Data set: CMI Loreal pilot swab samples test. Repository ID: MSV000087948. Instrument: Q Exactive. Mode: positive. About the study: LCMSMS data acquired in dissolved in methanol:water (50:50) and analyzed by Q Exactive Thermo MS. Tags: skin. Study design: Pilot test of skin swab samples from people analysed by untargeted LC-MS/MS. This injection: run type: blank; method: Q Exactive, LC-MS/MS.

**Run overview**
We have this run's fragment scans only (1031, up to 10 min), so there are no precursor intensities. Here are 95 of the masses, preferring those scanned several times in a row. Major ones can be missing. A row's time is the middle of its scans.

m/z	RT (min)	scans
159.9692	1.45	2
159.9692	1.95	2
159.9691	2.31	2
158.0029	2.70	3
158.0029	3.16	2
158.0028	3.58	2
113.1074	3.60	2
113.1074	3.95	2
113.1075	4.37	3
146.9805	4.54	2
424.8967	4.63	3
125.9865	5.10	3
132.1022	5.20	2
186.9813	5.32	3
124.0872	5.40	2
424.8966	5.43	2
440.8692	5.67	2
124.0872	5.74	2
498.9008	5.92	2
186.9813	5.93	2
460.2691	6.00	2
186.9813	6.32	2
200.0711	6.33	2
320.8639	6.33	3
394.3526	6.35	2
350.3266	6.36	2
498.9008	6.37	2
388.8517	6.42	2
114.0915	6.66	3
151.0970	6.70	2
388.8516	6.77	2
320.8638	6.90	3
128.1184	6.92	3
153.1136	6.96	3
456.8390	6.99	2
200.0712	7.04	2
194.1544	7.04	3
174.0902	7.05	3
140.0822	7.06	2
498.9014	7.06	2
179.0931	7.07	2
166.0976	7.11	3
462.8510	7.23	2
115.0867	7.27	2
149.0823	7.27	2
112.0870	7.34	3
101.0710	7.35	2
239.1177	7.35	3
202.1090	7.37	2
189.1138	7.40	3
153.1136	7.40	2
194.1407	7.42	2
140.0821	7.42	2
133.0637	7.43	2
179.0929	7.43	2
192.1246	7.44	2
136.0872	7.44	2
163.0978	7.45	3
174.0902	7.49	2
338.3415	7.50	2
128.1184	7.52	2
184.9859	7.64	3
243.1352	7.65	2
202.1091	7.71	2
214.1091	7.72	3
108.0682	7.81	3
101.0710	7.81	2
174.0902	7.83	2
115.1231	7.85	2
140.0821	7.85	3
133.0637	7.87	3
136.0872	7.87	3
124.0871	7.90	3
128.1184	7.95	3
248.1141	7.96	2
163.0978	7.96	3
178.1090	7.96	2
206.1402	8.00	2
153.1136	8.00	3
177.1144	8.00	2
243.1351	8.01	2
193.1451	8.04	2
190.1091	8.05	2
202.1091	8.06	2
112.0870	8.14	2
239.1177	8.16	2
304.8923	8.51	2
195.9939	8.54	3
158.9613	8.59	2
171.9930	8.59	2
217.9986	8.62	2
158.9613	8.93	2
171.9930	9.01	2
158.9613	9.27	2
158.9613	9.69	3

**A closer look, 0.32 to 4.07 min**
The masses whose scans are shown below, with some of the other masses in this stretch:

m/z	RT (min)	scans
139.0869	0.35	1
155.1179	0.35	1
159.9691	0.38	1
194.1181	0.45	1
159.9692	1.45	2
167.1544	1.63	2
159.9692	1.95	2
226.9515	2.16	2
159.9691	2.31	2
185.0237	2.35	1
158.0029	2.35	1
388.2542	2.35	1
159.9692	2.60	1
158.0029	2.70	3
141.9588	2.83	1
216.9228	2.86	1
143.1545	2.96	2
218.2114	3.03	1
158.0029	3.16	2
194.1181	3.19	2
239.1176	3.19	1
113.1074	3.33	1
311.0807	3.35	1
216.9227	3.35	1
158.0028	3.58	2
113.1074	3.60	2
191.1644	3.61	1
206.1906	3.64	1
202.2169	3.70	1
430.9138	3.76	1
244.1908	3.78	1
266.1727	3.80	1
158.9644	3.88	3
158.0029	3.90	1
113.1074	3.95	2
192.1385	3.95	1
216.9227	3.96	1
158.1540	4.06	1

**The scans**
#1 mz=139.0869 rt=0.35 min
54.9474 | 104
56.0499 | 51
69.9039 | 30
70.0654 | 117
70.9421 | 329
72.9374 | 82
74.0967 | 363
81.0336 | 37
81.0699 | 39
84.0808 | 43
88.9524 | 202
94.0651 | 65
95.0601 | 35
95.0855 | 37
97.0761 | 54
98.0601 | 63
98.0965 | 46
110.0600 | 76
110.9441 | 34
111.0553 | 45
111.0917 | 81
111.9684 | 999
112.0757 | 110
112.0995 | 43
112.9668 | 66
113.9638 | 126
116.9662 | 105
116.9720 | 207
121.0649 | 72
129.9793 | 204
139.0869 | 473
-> Best ion formula, uncertain: C7H11N2O+. This spectrum alone may not be enough to confirm it. Some main peaks are unassigned, so the spectrum may be mixed.

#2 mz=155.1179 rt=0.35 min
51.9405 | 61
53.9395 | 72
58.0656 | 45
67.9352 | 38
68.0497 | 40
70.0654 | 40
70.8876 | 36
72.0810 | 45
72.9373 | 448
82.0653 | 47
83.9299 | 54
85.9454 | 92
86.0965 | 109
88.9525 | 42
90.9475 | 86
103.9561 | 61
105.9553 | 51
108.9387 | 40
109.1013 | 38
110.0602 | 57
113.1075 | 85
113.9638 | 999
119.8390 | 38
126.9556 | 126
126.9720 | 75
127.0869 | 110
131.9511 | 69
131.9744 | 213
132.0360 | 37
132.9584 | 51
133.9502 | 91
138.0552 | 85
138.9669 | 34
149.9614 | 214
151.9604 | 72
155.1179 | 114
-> Best ion formula, uncertain: C8H15N2O+. This spectrum alone may not be enough to confirm it. Some main peaks are unassigned, so the spectrum may be mixed.

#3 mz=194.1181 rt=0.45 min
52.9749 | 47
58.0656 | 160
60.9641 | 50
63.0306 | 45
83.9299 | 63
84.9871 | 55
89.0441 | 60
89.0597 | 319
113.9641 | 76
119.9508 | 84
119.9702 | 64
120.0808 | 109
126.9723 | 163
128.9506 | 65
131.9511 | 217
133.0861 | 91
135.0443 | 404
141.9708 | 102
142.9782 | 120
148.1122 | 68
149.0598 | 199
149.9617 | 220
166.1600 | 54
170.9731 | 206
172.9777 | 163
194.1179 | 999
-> Best ion formula, uncertain: C11H16NO2+. This spectrum alone may not be enough to confirm it.

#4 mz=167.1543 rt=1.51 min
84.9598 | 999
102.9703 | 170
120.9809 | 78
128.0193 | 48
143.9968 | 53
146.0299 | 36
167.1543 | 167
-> Best ion formula, uncertain: C10H19N2+. This spectrum alone may not be enough to confirm it. Some main peaks are unassigned, so the spectrum may be mixed.

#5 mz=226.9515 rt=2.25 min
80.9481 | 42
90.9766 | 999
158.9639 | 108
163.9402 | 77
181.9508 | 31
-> Reads as salt cluster ion. Confidence 0.80.

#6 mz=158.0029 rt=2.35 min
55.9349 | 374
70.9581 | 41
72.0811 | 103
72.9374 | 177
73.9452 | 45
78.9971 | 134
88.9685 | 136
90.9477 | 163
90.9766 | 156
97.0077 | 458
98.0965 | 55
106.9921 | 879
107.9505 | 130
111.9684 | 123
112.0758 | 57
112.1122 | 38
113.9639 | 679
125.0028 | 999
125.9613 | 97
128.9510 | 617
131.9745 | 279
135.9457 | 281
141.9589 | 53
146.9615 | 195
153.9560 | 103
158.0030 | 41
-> Likely iron adduct ion: FeC5H10O2+. A better scan would help confirm this. Confidence 0.95.

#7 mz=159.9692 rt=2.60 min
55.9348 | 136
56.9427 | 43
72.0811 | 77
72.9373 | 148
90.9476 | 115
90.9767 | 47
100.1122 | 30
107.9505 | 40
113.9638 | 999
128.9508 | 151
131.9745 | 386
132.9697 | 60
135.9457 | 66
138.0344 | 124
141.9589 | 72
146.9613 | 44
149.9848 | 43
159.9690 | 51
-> Reads as inorganic or metal-containing ion. Confidence 0.80.

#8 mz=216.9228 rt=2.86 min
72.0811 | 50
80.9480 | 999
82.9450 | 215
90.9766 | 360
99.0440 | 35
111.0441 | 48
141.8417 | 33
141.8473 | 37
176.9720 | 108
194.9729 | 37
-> Likely salt cluster ion: C2O2ClF3Na3+. Confidence 0.97.

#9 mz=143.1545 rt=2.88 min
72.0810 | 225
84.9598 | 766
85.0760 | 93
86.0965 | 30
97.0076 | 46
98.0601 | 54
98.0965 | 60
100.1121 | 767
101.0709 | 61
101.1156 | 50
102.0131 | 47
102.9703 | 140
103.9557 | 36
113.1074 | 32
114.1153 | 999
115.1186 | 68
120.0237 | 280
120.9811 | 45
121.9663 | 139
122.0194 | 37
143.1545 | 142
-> C8H19N2+; most likely C8H18N2 as [M+H]+. No structure assigned. Confidence 0.74.
Peak formulas, by exact mass:
m/z 143.1545 C8H19N2+ (precursor)
m/z 100.1121 C6H14N+ (loss of C2H5N)
m/z 98.0965 C6H12N+ (loss of C2H7N)
m/z 85.0760 C4H9N2+ (loss of C4H10)
m/z 72.0810 C4H10N+ (loss of C4H9N)

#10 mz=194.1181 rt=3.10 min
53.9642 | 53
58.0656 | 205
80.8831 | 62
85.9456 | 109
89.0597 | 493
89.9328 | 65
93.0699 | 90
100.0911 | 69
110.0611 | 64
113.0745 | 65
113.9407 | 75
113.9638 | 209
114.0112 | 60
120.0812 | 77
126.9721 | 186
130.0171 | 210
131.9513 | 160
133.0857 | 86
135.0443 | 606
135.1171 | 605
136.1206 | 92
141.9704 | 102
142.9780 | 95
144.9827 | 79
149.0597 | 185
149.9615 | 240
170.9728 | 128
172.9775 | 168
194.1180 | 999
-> Best ion formula, uncertain: C11H16NO2+. This spectrum alone may not be enough to confirm it. Confidence 0.74.
Peak formulas, by exact mass:
m/z 194.1180 C11H16NO2+ (precursor)
m/z 149.0597 C9H9O2+ (loss of C2H7N)
m/z 135.1171 C10H15+ (loss of CHNO2)
m/z 135.0443 C8H7O2+ (loss of C3H9N)
m/z 120.0812 C8H10N+ (loss of C3H6O2)
m/z 110.0611 C6H8NO+ (loss of C5H8O)
m/z 93.0699 C7H9+
m/z 58.0656 C3H8N+
Structure candidates, most likely first:
(3-carboxyphenyl)methyl-trimethylazanium, C[N+](C)(C)Cc1cccc(C(=O)O)c1 as [M]+ (0.14)
(4-carboxyphenyl)methyl-trimethylazanium, C[N+](C)(C)Cc1ccc(C(=O)O)cc1 as [M]+ (0.11)
1,3-Benzodioxolylbutanamine, CCC(N)Cc1ccc2c(c1)OCO2 as [M+H]+ (0.07)
none of these (0.68)

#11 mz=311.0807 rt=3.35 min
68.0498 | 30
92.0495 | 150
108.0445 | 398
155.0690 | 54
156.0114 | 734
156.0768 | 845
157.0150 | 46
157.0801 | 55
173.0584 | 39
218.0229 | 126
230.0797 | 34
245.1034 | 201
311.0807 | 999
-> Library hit: Sulfadimethoxine; C12H14N4O4S; [M+H]+; COc1cc(NS(=O)(=O)c2ccc(N)cc2)nc(OC)n1. The isomer Sulfadoxine (COc1ncnc(NS(=O)(=O)c2ccc(N)cc2)c1OC) fits about as well. Belongs to Benzenoids > Benzene and substituted derivatives.
Peak formulas, by exact mass:
m/z 311.0807 C12H15N4O4S+ (precursor)
m/z 245.1034 C12H13N4O2+ (loss of H2O2S)
m/z 218.0229 C6H8N3O4S+ (loss of C6H7N)
m/z 156.0768 C6H10N3O2+
m/z 156.0114 C6H6NO2S+
m/z 108.0445 C6H6NO+
m/z 92.0495 C6H6N+

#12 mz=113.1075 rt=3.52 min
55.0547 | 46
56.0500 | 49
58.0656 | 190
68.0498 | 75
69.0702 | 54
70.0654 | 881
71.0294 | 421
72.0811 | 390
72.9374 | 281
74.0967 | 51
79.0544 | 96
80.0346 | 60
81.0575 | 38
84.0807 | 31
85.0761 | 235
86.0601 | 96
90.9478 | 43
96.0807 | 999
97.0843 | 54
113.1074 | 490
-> Composition C6H13N2+; not identified further. Confidence 1.00.
Peak formulas, by exact mass:
m/z 113.1074 C6H13N2+ (precursor)
m/z 96.0807 C6H10N+ (loss of NH3)
m/z 85.0761 C4H9N2+ (loss of C2H4)
m/z 74.0967 C4H12N+ (loss of C2HN)
m/z 72.0811 C4H10N+ (loss of C2H3N)
m/z 70.0654 C4H8N+ (loss of C2H5N)
m/z 69.0702 C5H9+ (loss of CH4N2)
m/z 68.0498 C4H6N+ (loss of C2H7N)
m/z 58.0656 C3H8N+ (loss of C3H5N)
m/z 56.0500 C3H6N+ (loss of C3H7N)
m/z 55.0547 C4H7+ (loss of C2H6N2)

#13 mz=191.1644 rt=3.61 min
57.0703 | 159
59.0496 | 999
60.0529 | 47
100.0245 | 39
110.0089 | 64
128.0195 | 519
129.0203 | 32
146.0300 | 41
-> C10H23O3+; most likely C10H22O3 as [M+H]+. No structure assigned. Confidence 0.92. Class: Organooxygen compounds.
Peak formulas, by exact mass:
m/z 59.0496 C3H7O+
m/z 57.0703 C4H9+
Structure candidates for C10H22O3 [M+H]+, most likely first:
1-(1-butoxypropan-2-yloxy)propan-2-ol, CCCCOCC(C)OCC(C)O (0.27)
2-(2-butoxypropoxy)propan-1-ol, CCCCOC(C)COC(C)CO (0.05)
3-(3-butoxypropoxy)propan-1-ol, CCCCOCCCOCCCO (in silico) (0.03)
1-(2-butoxypropoxy)propan-2-ol, CCCCOC(C)COCC(C)O (0.03)
none of these (0.62)

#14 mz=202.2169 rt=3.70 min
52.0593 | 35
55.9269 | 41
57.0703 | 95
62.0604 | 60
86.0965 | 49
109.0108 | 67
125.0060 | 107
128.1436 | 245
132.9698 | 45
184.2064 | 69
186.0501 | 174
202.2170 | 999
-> C12H28NO+; most likely C12H27NO as [M+H]+. No structure assigned. Confidence 0.76.
Peak formulas, by exact mass:
m/z 202.2170 C12H28NO+ (precursor)
m/z 184.2064 C12H26N+ (loss of H2O)
m/z 128.1436 C8H18N+ (loss of C4H10O)
m/z 86.0965 C5H12N+
m/z 62.0604 C2H8NO+
m/z 57.0703 C4H9+

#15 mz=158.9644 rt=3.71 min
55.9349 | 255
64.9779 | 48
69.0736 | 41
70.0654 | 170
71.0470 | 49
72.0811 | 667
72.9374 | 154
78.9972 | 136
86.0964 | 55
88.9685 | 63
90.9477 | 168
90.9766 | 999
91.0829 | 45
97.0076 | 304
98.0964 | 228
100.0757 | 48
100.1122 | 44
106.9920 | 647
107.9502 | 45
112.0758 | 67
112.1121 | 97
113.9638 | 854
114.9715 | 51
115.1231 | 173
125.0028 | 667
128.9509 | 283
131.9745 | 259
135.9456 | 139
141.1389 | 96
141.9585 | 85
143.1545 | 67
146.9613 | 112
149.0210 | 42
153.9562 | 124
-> Neutral losses: HPO3 to 78.9972. No formula scored well. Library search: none.

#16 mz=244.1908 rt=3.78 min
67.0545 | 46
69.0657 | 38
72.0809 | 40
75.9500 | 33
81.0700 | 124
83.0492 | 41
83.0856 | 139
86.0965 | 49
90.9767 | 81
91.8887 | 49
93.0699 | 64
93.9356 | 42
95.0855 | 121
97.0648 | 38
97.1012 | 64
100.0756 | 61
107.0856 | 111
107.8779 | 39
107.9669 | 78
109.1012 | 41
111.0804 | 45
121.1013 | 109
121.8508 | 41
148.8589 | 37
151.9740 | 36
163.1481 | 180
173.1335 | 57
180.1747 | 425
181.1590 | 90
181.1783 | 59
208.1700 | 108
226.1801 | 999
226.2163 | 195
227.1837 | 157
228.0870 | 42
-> C13H26NO3+; most likely C13H25NO3 as [M+H]+. No structure assigned. Confidence 0.94. Class: Fatty Acyls.
Peak formulas, by exact mass:
m/z 226.1801 C13H24NO2+ (loss of H2O)
m/z 208.1700 C13H22NO+ (loss of 2 H2O)
m/z 181.1590 C12H21O+ (loss of CH5NO2)
m/z 180.1747 C12H22N+ (loss of CH2O2 + H2O)
m/z 173.1335 C13H17+
m/z 163.1481 C12H19+
m/z 121.1013 C9H13+
m/z 111.0804 C7H11O+
m/z 109.1012 C8H13+
m/z 107.0856 C8H11+
m/z 100.0756 C5H10NO+
m/z 97.1012 C7H13+
m/z 95.0855 C7H11+
m/z 93.0699 C7H9+
m/z 86.0965 C5H12N+
m/z 83.0856 C6H11+
m/z 83.0492 C5H7O+
m/z 81.0700 C6H9+
m/z 72.0809 C4H10N+
m/z 67.0545 C5H7+
Structure candidates for C13H25NO3 [M+H]+, most likely first:
13-amino-13-oxotridecanoic acid, NC(=O)CCCCCCCCCCCC(=O)O (in silico) (0.21)
none of these (0.79)

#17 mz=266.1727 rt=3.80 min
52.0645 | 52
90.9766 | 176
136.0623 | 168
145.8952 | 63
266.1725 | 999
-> Comes out with scan 16, and the two masses fit one molecule, C13H25NO3, as [M+H]+ there and [M+Na]+ here. That would make the ion C13H25NNaO3+.

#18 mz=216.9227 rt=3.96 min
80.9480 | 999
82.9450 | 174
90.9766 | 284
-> Likely salt cluster ion: C2O2ClF3Na3+. Confidence 0.97.

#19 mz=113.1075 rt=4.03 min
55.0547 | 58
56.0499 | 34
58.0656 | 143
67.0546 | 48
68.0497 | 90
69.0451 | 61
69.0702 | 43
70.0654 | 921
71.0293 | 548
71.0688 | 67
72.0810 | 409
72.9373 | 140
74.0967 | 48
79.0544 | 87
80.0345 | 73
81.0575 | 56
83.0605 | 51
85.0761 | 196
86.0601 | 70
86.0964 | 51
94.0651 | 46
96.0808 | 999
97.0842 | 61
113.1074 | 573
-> Composition C6H13N2+; not identified further. Confidence 1.00.
Peak formulas, by exact mass:
m/z 113.1074 C6H13N2+ (precursor)
m/z 96.0808 C6H10N+ (loss of NH3)
m/z 86.0964 C5H12N+ (loss of HCN)
m/z 85.0761 C4H9N2+ (loss of C2H4)
m/z 83.0605 C4H7N2+ (loss of C2H6)
m/z 74.0967 C4H12N+ (loss of C2HN)
m/z 72.0810 C4H10N+ (loss of C2H3N)
m/z 70.0654 C4H8N+ (loss of C2H5N)
m/z 69.0702 C5H9+ (loss of CH4N2)
m/z 69.0451 C3H5N2+ (loss of C3H8)
m/z 68.0497 C4H6N+ (loss of C2H7N)
m/z 67.0546 C5H7+ (loss of CH6N2)
m/z 58.0656 C3H8N+ (loss of C3H5N)
m/z 55.0547 C4H7+ (loss of C2H6N2)

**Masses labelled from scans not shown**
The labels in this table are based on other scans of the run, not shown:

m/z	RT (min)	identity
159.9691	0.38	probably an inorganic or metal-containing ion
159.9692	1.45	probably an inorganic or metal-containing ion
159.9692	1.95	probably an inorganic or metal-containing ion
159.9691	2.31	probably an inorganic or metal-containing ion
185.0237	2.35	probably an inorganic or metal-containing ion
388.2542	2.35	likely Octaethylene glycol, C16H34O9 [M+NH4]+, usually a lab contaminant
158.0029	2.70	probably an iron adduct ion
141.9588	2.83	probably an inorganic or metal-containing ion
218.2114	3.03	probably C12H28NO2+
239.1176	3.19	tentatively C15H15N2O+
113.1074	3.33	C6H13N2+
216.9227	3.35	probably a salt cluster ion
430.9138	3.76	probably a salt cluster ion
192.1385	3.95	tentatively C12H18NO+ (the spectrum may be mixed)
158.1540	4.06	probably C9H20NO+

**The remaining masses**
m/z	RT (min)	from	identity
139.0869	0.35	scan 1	tentatively C7H11N2O+ (the spectrum may be mixed)
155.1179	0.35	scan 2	tentatively C8H15N2O+ (the spectrum may be mixed)
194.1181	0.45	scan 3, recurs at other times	tentatively C11H16NO2+ (perhaps background, or a peak's tail)
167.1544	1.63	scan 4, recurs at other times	tentatively C10H19N2+ (the spectrum may be mixed) (perhaps background, or a peak's tail)
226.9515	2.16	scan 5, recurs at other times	probably a salt cluster ion (perhaps background, or a peak's tail)
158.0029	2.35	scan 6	probably an iron adduct ion
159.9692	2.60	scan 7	probably an inorganic or metal-containing ion
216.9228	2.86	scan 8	probably a salt cluster ion
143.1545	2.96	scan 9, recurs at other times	probably C8H18N2 [M+H]+ (perhaps background, or a peak's tail)
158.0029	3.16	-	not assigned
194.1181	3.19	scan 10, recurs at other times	tentatively C11H16NO2+ (perhaps background, or a peak's tail)
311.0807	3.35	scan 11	putatively Sulfadimethoxine or an isomer, C12H14N4O4S [M+H]+, often an added standard
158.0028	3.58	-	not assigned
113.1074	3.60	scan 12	C6H13N2+
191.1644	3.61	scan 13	probably C10H22O3 [M+H]+
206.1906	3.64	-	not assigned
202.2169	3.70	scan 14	probably C12H27NO [M+H]+
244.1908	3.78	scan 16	probably C13H25NO3 [M+H]+
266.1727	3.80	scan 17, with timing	probably [M+Na]+ of the molecule that gives 244.1908 (C13H25NO3)
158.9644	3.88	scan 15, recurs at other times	not assigned (perhaps background, or a peak's tail)
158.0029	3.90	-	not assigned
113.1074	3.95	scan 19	C6H13N2+
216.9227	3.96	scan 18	probably a salt cluster ion

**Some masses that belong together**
- At 3.78 min, 2 masses probably come from one molecule, C13H25NO3: 244.1908 [M+H]+ and 266.1727 [M+Na]+.